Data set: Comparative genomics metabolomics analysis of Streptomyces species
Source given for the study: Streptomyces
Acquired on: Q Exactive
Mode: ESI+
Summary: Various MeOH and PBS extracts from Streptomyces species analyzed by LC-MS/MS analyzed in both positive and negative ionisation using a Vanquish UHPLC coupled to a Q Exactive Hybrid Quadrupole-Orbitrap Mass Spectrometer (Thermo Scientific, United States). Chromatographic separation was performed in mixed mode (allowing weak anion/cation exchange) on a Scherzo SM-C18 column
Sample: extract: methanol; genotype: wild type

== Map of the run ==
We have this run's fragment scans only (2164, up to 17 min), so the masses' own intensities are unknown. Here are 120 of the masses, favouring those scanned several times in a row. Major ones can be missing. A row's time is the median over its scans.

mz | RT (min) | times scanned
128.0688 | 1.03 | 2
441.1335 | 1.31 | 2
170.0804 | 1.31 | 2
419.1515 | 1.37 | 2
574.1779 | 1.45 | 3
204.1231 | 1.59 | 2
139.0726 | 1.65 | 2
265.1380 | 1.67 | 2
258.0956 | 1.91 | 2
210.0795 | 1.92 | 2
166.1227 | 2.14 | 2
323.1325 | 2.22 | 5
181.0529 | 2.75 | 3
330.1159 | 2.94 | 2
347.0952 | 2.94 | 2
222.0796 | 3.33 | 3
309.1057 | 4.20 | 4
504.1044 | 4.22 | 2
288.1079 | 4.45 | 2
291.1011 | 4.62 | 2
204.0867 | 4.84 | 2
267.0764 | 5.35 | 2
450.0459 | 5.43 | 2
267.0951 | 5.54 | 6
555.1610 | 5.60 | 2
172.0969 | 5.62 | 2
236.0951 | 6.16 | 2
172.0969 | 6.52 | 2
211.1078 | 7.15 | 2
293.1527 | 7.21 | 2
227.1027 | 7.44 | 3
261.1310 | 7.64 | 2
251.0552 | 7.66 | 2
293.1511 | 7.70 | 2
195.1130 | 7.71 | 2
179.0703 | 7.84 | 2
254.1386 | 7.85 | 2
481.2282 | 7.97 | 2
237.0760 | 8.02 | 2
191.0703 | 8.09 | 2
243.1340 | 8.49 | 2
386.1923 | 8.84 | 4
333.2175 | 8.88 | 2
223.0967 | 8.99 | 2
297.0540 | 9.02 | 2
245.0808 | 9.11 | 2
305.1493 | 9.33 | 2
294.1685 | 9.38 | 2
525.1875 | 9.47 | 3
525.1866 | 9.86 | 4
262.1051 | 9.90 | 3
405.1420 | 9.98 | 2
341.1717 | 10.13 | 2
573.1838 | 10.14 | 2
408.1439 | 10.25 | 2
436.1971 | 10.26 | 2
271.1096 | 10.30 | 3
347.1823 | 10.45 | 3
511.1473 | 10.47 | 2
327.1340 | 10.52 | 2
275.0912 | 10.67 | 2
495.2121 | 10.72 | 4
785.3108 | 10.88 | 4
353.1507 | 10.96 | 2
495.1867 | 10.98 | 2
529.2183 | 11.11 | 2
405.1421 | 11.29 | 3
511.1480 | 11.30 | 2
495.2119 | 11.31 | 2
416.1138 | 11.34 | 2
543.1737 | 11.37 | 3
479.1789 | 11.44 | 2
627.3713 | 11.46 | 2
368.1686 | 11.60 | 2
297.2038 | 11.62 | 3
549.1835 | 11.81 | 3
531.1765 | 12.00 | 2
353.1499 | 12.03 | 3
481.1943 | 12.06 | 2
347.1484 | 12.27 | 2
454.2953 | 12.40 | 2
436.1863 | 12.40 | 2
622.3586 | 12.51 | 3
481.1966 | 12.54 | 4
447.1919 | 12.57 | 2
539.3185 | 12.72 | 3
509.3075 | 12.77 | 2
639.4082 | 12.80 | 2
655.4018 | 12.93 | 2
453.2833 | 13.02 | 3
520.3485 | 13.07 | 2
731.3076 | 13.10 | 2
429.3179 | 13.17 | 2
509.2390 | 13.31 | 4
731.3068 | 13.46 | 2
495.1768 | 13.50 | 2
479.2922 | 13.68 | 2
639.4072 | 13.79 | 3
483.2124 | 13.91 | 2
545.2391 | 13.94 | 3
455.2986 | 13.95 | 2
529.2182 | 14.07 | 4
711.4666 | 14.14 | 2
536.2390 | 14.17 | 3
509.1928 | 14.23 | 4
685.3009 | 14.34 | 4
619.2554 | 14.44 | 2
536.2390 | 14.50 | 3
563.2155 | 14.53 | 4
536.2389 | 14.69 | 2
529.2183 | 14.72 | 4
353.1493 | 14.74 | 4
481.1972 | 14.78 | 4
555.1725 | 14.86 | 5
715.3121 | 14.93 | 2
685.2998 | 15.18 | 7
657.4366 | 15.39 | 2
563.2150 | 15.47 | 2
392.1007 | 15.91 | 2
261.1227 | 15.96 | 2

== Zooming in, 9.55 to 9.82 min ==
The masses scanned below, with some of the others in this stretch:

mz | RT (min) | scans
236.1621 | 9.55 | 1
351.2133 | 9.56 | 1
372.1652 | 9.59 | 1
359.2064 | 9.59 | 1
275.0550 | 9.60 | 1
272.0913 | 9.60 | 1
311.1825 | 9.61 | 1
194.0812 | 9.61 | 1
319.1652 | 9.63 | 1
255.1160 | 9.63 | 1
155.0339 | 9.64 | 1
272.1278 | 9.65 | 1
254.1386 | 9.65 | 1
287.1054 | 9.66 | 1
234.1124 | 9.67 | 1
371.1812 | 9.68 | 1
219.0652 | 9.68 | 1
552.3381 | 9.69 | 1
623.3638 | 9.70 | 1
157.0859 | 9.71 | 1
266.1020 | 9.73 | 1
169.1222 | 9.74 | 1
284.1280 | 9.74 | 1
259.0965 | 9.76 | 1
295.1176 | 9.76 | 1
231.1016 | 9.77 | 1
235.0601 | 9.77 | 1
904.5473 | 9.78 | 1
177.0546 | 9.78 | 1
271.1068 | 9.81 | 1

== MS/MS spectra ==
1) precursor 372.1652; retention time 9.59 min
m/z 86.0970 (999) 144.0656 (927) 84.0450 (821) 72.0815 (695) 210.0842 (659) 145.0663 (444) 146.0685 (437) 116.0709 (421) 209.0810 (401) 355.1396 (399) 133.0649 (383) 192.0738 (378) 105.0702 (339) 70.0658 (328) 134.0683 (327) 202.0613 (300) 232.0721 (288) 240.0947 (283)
Best ion formula, uncertain: C17H26NO8+. Confidence 0.60.
Peak assignments:
- 355.1396 = C17H23O8+ (loss of NH3)
- 209.0810 = C11H13O4+
- 144.0656 = C6H10NO3+
- 133.0649 = C9H9O+
- 116.0709 = C5H10NO2+
- 105.0702 = C8H9+
- 86.0970 = C5H12N+
- 84.0450 = C4H6NO+
- 72.0815 = C4H10N+
- 70.0658 = C4H8N+

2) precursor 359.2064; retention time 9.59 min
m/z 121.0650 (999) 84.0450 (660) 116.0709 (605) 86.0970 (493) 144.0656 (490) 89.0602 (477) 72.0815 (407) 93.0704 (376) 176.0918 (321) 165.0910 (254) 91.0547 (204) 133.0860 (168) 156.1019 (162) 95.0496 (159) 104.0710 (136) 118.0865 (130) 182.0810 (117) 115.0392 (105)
Fragments with one fitting formula: 156.1019 C8H14NO2+, 144.0656 C6H10NO3+, 133.0860 C6H13O3+, 121.0650 C8H9O+, 118.0865 C5H12NO2+, 116.0709 C5H10NO2+, 115.0392 C5H7O3+, 104.0710 C4H10NO2+, 95.0496 C6H7O+, 93.0704 C7H9+, 91.0547 C7H7+, 89.0602 C4H9O2+, 86.0970 C5H12N+, 84.0450 C4H6NO+. No formula scored well. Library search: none.

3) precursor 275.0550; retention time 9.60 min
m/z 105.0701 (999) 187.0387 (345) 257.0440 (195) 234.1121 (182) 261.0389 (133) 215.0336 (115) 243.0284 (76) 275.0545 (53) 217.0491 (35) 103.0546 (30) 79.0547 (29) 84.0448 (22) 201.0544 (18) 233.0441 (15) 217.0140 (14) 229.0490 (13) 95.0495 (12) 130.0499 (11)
Composition C14H11O6+; not identified further.

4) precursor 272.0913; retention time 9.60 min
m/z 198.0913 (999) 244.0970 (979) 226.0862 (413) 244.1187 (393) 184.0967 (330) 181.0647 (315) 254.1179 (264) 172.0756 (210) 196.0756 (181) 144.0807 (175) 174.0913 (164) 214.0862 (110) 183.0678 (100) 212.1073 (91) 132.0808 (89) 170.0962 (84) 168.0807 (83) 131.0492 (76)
Best ion formula, uncertain: C15H14NO4+. A better scan would help confirm this. Confidence 0.70.
Peak assignments:
- 244.0970 = C14H14NO3+ (loss of CO)
- 226.0862 = C14H12NO2+ (loss of CH2O2)
- 214.0862 = C13H12NO2+ (loss of C2H2O2)
- 198.0913 = C13H12NO+ (loss of C2H2O3)
- 196.0756 = C13H10NO+ (loss of C2H4O3)
- 181.0647 = C13H9O+ (loss of C2H5NO3)
- 174.0913 = C11H12NO+ (loss of C4H2O3)
- 172.0756 = C11H10NO+
- 170.0962 = C12H12N+
- 168.0807 = C12H10N+
- 144.0807 = C10H10N+
- 132.0808 = C9H10N+
- 131.0492 = C9H7O+

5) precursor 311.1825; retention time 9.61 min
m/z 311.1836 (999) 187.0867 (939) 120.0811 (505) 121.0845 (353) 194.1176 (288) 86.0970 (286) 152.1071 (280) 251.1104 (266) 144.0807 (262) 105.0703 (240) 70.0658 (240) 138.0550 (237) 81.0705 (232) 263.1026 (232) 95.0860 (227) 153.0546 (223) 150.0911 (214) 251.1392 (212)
Fragments with one fitting formula: 152.1071 C9H14NO+, 144.0807 C10H10N+, 105.0703 C8H9+, 95.0860 C7H11+, 86.0970 C5H12N+, 81.0705 C6H9+. No formula scored well. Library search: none.

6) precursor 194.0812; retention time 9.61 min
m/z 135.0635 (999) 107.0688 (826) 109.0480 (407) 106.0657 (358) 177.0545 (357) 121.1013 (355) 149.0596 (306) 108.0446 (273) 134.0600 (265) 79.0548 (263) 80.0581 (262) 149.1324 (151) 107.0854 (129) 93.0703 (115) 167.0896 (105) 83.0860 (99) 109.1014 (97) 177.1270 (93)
Best ion formula, uncertain: C10H12NO3+. Some main peaks are unassigned, so the spectrum may be mixed.

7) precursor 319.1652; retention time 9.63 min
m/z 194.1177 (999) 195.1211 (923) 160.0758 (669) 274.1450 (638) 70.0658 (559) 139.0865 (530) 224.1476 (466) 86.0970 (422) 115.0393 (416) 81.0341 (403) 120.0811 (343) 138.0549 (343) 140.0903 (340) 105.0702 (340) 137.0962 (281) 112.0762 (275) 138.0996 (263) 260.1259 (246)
Best ion formula, uncertain: C17H23N2O4+. Confidence 0.69.
Peak assignments:
- 274.1450 = C16H20NO3+ (loss of CH3NO)
- 194.1177 = C11H16NO2+
- 160.0758 = C10H10NO+
- 139.0865 = C7H11N2O+
- 138.0549 = C7H8NO2+
- 137.0962 = C9H13O+
- 120.0811 = C8H10N+
- 115.0393 = C5H7O3+
- 112.0762 = C6H10NO+
- 105.0702 = C8H9+
- 86.0970 = C5H12N+
- 81.0341 = C5H5O+
- 70.0658 = C4H8N+

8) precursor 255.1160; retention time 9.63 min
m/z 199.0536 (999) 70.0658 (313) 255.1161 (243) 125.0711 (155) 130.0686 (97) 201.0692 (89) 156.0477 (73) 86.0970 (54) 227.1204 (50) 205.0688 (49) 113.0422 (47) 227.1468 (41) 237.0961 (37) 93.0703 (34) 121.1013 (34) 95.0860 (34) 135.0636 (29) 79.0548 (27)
Composition C12H19N2O2S+; not identified further. Confidence 0.99.
Peak assignments:
- 255.1161 = C12H19N2O2S+ (precursor)
- 201.0692 = C8H13N2O2S+ (loss of C4H6)
- 199.0536 = C8H11N2O2S+ (loss of C4H8)
- 156.0477 = C7H10NOS+ (loss of C5H9NO)
- 130.0686 = C6H12NS+
- 125.0711 = C6H9N2O+
- 113.0422 = C6H9S+
- 86.0970 = C5H12N+
- 70.0658 = C4H8N+

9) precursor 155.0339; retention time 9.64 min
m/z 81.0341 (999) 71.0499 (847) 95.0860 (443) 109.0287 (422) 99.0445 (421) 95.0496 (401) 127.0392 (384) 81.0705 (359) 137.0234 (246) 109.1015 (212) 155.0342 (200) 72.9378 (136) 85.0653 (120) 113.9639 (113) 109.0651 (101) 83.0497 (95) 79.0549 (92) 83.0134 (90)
[M+H]+ of C7H6O4; probably patulin, O=C1C=C2C(=CCOC2O)O1 or a near isomer. Confidence 0.71.
Chance of each structure for C7H6O4 [M+H]+:
- patulin, O=C1C=C2C(=CCOC2O)O1 (0.47)
- neopatulin, O=C1C=C2COC(O)C=C2O1 (0.06)
- other (0.47)
Peak assignments:
- 155.0342 = C7H7O4+ (precursor)
- 137.0234 = C7H5O3+ (loss of H2O)
- 127.0392 = C6H7O3+ (loss of CO)
- 109.0287 = C6H5O2+ (loss of CH2O2)
- 99.0445 = C5H7O2+ (loss of C2O2)
- 83.0497 = C5H7O+ (loss of C2O3)
- 83.0134 = C4H3O2+ (loss of C3H4O2)
- 81.0341 = C5H5O+ (loss of C2H2O3)
- 71.0499 = C4H7O+ (loss of C3O3)

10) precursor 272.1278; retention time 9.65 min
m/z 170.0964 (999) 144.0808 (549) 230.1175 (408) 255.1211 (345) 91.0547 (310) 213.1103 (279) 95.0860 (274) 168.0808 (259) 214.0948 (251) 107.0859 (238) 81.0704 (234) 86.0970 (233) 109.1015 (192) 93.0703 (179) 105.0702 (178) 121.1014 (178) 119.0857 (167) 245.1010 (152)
Ion C16H18NO3+, likely [M+H]+ of C16H17NO3; structure open. A better scan would help confirm this. Confidence 0.71.
Peak assignments:
- 230.1175 = C14H16NO2+ (loss of C2H2O)
- 170.0964 = C12H12N+
- 168.0808 = C12H10N+
- 144.0808 = C10H10N+
- 121.1014 = C9H13+
- 119.0857 = C9H11+
- 109.1015 = C8H13+
- 107.0859 = C8H11+
- 105.0702 = C8H9+
- 95.0860 = C7H11+
- 93.0703 = C7H9+
- 91.0547 = C7H7+
- 86.0970 = C5H12N+
- 81.0704 = C6H9+

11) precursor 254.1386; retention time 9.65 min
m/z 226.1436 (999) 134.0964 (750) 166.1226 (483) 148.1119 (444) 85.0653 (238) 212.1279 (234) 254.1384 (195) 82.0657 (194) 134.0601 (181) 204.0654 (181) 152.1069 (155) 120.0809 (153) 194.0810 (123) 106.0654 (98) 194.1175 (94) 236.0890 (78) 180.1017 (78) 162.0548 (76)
Best ion formula, uncertain: C13H20NO4+. Confidence 0.77.
Peak assignments:
- 254.1384 = C13H20NO4+ (precursor)
- 226.1436 = C12H20NO3+ (loss of CO)
- 212.1279 = C11H18NO3+ (loss of C2H2O)
- 194.1175 = C11H16NO2+ (loss of C2H4O2)
- 194.0810 = C10H12NO3+ (loss of C3H8O)
- 180.1017 = C10H14NO2+ (loss of C3H6O2)
- 166.1226 = C10H16NO+ (loss of C3H4O3)
- 152.1069 = C9H14NO+
- 148.1119 = C10H14N+
- 134.0964 = C9H12N+
- 134.0601 = C8H8NO+
- 120.0809 = C8H10N+
- 106.0654 = C7H8N+
- 85.0653 = C5H9O+
- 82.0657 = C5H8N+

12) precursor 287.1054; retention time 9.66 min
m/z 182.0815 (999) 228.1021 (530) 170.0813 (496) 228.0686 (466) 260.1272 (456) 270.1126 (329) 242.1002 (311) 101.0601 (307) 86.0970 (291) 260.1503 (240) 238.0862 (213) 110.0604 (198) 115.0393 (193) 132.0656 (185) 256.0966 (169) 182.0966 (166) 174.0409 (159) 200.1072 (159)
Fragments with one fitting formula: 170.0813 C8H12NO3+, 132.0656 C5H10NO3+, 115.0393 C5H7O3+, 110.0604 C6H8NO+, 101.0601 C5H9O2+, 86.0970 C5H12N+. No formula scored well. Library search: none.

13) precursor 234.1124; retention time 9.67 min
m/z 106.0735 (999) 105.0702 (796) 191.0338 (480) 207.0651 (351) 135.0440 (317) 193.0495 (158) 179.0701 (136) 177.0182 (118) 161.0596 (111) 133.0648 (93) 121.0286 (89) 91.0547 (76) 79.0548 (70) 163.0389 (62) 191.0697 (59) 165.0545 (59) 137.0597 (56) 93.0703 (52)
Best ion formula, uncertain: C13H16NO3+. Some main peaks are unassigned, so the spectrum may be mixed.

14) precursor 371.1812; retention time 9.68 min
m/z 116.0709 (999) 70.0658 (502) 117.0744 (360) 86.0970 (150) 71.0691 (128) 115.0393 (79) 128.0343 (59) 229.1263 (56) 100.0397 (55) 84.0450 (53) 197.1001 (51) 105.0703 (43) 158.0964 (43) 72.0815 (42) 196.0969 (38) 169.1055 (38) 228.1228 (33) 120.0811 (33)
Ion C17H27N2O7+, likely [M+H]+ of C17H26N2O7; structure open. Confidence 0.91.
Chance of each structure for C17H26N2O7 [M+H]+:
- CCOC(=O)C1OC1C(=O)NC(C(=O)N1CCCC1C(=O)O)C(C)CC (0.14)
- other (0.86)
Peak assignments:
- 158.0964 = C11H12N+
- 128.0343 = C5H6NO3+
- 116.0709 = C5H10NO2+
- 115.0393 = C5H7O3+
- 105.0703 = C8H9+
- 100.0397 = C4H6NO2+
- 86.0970 = C5H12N+
- 84.0450 = C4H6NO+
- 72.0815 = C4H10N+
- 70.0658 = C4H8N+

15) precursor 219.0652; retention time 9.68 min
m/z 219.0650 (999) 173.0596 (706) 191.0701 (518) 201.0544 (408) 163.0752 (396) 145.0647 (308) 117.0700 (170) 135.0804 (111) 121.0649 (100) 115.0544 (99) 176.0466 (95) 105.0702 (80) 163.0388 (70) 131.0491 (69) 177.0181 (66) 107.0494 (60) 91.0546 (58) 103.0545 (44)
Ion C12H11O4+, likely [M+H]+ of C12H10O4; structure open. Confidence 0.81.
Chance of each structure for C12H10O4 [M+H]+:
- Orthosporinin, CC=Cc1cc2cc(O)cc(O)c2c(=O)o1 (0.11)
- other (0.89)
Peak assignments:
- 219.0650 = C12H11O4+ (precursor)
- 201.0544 = C12H9O3+ (loss of H2O)
- 191.0701 = C11H11O3+ (loss of CO)
- 177.0181 = C9H5O4+ (loss of C3H6)
- 176.0466 = C10H8O3+•
- 173.0596 = C11H9O2+ (loss of CH2O2)
- 163.0752 = C10H11O2+ (loss of C2O2)
- 163.0388 = C9H7O3+ (loss of C3H4O)
- 145.0647 = C10H9O+ (loss of C2H2O3)
- 135.0804 = C9H11O+ (loss of C3O3)
- 131.0491 = C9H7O+ (loss of C3H4O3)
- 121.0649 = C8H9O+ (loss of C4H2O3)
- 117.0700 = C9H9+
- 115.0544 = C9H7+
- 107.0494 = C7H7O+
- 105.0702 = C8H9+
- 103.0545 = C8H7+
- 91.0546 = C7H7+

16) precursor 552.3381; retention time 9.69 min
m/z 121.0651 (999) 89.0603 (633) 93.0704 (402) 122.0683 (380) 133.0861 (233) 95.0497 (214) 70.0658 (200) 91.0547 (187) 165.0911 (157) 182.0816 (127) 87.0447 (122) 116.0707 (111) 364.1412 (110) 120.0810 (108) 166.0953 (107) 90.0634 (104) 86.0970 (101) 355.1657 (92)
Composition C26H50NO11+; not identified further. Confidence 0.99. Class: Phenol ethers.
Peak assignments:
- 182.0816 = C9H12NO3+
- 165.0911 = C10H13O2+
- 133.0861 = C6H13O3+
- 121.0651 = C8H9O+
- 95.0497 = C6H7O+
- 93.0704 = C7H9+
- 91.0547 = C7H7+
- 89.0603 = C4H9O2+
- 87.0447 = C4H7O2+

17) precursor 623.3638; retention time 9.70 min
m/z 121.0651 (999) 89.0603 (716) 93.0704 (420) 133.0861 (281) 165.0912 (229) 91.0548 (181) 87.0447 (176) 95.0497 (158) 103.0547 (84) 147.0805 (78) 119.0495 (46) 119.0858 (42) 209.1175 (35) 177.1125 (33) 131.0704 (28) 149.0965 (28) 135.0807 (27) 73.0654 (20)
Likely OCCOCCOCCOCCOCCOCCOCCOCCOCCOCCOCCOCCOc1ccccc1 (C30H54O13, [M+H]+). Confidence 0.71.
Chance of each structure for C30H54O13 [M+H]+:
- OCCOCCOCCOCCOCCOCCOCCOCCOCCOCCOCCOCCOc1ccccc1 (0.71)
- other (0.29)
Peak assignments:
- 165.0912 = C10H13O2+
- 147.0805 = C10H11O+
- 133.0861 = C6H13O3+
- 121.0651 = C8H9O+
- 119.0858 = C9H11+
- 119.0495 = C8H7O+
- 103.0547 = C8H7+
- 95.0497 = C6H7O+
- 93.0704 = C7H9+
- 91.0548 = C7H7+
- 89.0603 = C4H9O2+
- 87.0447 = C4H7O2+

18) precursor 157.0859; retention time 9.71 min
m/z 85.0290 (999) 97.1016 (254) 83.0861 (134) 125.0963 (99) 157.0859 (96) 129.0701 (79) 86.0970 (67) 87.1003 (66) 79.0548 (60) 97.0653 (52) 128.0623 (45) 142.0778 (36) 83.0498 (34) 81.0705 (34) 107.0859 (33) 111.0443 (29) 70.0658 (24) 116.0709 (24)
Composition C8H13O3+; not identified further. Confidence 0.98.
Peak assignments:
- 157.0859 = C8H13O3+ (precursor)
- 97.0653 = C6H9O+ (loss of C2H4O2)
- 85.0290 = C4H5O2+ (loss of C4H8O)
- 83.0861 = C6H11+ (loss of C2H2O3)
- 79.0548 = C6H7+ (loss of C2H6O3)

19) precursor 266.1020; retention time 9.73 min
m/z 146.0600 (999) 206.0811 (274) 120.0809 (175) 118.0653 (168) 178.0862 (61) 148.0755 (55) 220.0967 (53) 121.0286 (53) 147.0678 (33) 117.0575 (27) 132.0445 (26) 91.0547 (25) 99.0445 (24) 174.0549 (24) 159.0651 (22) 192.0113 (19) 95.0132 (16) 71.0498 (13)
Composition C13H16NO5+; not identified further. Confidence 0.99.
Peak assignments:
- 220.0967 = C12H14NO3+ (loss of CH2O2)
- 206.0811 = C11H12NO3+ (loss of C2H4O2)
- 178.0862 = C10H12NO2+ (loss of C3H4O3)
- 148.0755 = C9H10NO+
- 146.0600 = C9H8NO+
- 121.0286 = C7H5O2+
- 120.0809 = C8H10N+
- 118.0653 = C8H8N+

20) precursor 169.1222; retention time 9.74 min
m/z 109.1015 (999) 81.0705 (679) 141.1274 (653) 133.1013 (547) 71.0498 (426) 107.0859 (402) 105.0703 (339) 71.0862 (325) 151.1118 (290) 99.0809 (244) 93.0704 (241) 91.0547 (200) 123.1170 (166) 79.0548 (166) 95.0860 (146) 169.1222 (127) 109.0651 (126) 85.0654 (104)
Composition C10H17O2+; not identified further. Confidence 1.00.
Peak assignments:
- 169.1222 = C10H17O2+ (precursor)
- 151.1118 = C10H15O+ (loss of H2O)
- 141.1274 = C9H17O+ (loss of CO)
- 133.1013 = C10H13+ (loss of 2 H2O)
- 123.1170 = C9H15+ (loss of CH2O2)
- 109.1015 = C8H13+ (loss of C2H4O2)
- 109.0651 = C7H9O+ (loss of C3H8O)
- 107.0859 = C8H11+ (loss of C2H6O2)
- 105.0703 = C8H9+
- 99.0809 = C6H11O+ (loss of C4H6O)
- 95.0860 = C7H11+ (loss of C3H6O2)
- 93.0704 = C7H9+ (loss of C3H8O2)
- 91.0547 = C7H7+
- 85.0654 = C5H9O+ (loss of C5H8O)
- 81.0705 = C6H9+ (loss of C4H8O2)
- 79.0548 = C6H7+ (loss of C4H10O2)
- 71.0862 = C5H11+ (loss of C5H6O2)
- 71.0498 = C4H7O+ (loss of C6H10O)

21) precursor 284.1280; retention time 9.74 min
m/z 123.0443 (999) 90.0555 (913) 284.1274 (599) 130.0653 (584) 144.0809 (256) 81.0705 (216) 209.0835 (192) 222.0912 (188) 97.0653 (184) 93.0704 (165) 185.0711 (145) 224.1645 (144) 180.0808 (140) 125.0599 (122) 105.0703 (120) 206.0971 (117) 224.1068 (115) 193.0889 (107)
Composition C17H18NO3+; not identified further. Confidence 0.97.
Peak assignments:
- 284.1274 = C17H18NO3+ (precursor)
- 224.1068 = C15H14NO+ (loss of C2H4O2)
- 222.0912 = C15H12NO+ (loss of C2H6O2)
- 209.0835 = C14H11NO+•
- 206.0971 = C15H12N+ (loss of C2H6O3)
- 193.0889 = C14H11N+•
- 180.0808 = C13H10N+
- 144.0809 = C10H10N+
- 130.0653 = C9H8N+
- 125.0599 = C7H9O2+
- 123.0443 = C7H7O2+
- 105.0703 = C8H9+
- 97.0653 = C6H9O+
- 93.0704 = C7H9+
- 90.0555 = C3H8NO2+
- 81.0705 = C6H9+

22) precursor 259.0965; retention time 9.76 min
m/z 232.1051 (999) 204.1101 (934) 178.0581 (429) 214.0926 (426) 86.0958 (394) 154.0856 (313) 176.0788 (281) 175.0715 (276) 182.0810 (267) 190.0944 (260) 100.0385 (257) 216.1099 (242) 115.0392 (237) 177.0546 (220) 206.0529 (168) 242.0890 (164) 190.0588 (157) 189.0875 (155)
Fragments with one fitting formula: 115.0392 C5H7O3+. No formula scored well. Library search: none.

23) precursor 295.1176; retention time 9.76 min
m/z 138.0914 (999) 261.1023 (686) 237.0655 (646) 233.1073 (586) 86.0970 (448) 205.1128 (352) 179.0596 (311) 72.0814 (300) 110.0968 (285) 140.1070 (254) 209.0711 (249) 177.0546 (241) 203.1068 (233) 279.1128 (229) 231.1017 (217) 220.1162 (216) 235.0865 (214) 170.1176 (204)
Likely calcium adduct ion: CaC10H22N3O3Na+. Confidence 0.52.

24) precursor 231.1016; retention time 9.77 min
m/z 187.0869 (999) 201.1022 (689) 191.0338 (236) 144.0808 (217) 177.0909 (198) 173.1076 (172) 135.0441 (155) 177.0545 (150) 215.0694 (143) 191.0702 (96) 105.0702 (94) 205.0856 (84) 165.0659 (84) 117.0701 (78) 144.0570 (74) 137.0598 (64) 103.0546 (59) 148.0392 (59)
Best ion formula, uncertain: C14H15O3+. A better scan would help confirm this. Some main peaks are unassigned, so the spectrum may be mixed.

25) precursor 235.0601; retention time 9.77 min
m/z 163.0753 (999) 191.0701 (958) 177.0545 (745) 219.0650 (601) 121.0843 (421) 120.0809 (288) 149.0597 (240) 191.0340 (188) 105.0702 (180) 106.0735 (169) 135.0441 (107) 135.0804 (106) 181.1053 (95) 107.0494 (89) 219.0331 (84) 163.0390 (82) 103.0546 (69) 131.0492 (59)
Precursor loses CO2 to 191.0701, C3H2O3 to 149.0597. Fragments with one fitting formula: 131.0492 C9H7O+, 107.0494 C7H7O+, 105.0702 C8H9+, 103.0546 C8H7+. No formula scored well. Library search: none.

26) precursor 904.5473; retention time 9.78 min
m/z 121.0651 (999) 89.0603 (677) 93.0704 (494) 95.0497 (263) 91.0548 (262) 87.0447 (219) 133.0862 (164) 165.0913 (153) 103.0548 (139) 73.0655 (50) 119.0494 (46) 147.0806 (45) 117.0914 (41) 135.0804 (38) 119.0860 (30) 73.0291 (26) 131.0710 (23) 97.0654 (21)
[M+NH4]+ of C42H78O19; best candidate, uncertain: OCCOCCOCCOCCOCCOCCOCCOCCOCCOCCOCCOCCOCCOCCOCCOCCOCCOCCOc1ccccc1. Confidence 0.62.
Chance of each structure for C42H78O19 [M+NH4]+:
- OCCOCCOCCOCCOCCOCCOCCOCCOCCOCCOCCOCCOCCOCCOCCOCCOCCOCCOc1ccccc1 (0.62)
- other (0.38)
Peak assignments:
- 165.0913 = C10H13O2+
- 147.0806 = C10H11O+
- 133.0862 = C6H13O3+
- 121.0651 = C8H9O+
- 119.0494 = C8H7O+
- 117.0914 = C6H13O2+
- 103.0548 = C8H7+
- 95.0497 = C6H7O+
- 93.0704 = C7H9+
- 91.0548 = C7H7+
- 89.0603 = C4H9O2+
- 87.0447 = C4H7O2+
- 73.0655 = C4H9O+

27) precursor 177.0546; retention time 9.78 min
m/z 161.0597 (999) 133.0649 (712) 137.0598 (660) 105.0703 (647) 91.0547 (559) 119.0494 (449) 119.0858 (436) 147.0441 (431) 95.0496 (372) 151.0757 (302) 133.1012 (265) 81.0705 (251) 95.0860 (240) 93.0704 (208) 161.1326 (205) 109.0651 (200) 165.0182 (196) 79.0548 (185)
Composition C10H9O3+; not identified further. Confidence 1.00.
Peak assignments:
- 147.0441 = C9H7O2+ (loss of CH2O)
- 133.0649 = C9H9O+ (loss of CO2)
- 119.0494 = C8H7O+ (loss of C2H2O2)
- 105.0703 = C8H9+ (loss of C2O3)
- 95.0496 = C6H7O+ (loss of C4H2O2)
- 93.0704 = C7H9+ (loss of C3O3)
- 91.0547 = C7H7+ (loss of C3H2O3)
- 79.0548 = C6H7+ (loss of C4H2O3)

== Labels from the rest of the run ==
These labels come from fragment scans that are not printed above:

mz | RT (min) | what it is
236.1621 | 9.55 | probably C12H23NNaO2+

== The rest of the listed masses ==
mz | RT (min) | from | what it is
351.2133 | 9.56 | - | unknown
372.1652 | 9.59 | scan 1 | tentatively C17H26NO8+
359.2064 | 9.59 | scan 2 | unknown
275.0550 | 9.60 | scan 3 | probably C14H11O6+
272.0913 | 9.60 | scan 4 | tentatively C15H14NO4+
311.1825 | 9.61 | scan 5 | unknown
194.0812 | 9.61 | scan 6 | tentatively C10H12NO3+ (the spectrum may be mixed)
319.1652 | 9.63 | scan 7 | tentatively C17H23N2O4+
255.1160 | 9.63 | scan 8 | C12H19N2O2S+
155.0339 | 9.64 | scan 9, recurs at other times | likely patulin or an isomer, C7H6O4 [M+H]+ (perhaps background, or a peak's tail)
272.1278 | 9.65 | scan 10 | probably C16H17NO3 [M+H]+
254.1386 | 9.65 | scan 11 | tentatively C13H20NO4+
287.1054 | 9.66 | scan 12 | unknown
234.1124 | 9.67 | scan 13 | tentatively C13H16NO3+ (the spectrum may be mixed)
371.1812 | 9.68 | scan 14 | probably C17H26N2O7 [M+H]+
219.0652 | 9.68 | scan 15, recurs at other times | probably C12H10O4 [M+H]+ (perhaps background, or a peak's tail)
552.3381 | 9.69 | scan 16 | C26H50NO11+
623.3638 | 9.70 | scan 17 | likely OCCOCCOCCOCCOCCOCCOCCOCCOCCOCCOCCOCCOc1ccccc1, C30H54O13 [M+H]+, usually a lab contaminant
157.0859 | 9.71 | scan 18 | C8H13O3+
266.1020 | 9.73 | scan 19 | C13H16NO5+
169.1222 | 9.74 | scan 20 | C10H17O2+
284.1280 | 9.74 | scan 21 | C17H18NO3+
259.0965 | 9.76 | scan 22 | unknown
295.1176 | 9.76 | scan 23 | probably a calcium adduct ion
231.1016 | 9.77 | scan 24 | tentatively C14H15O3+ (the spectrum may be mixed)
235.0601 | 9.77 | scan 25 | unknown
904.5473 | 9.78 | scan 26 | tentatively OCCOCCOCCOCCOCCOCCOCCOCCOCCOCCOCCOCCOCCOCCOCCOCCOCCOCCOc1ccccc1, C42H78O19 [M+NH4]+, usually a lab contaminant
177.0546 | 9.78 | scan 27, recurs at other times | C10H9O3+ (perhaps background, or a peak's tail)
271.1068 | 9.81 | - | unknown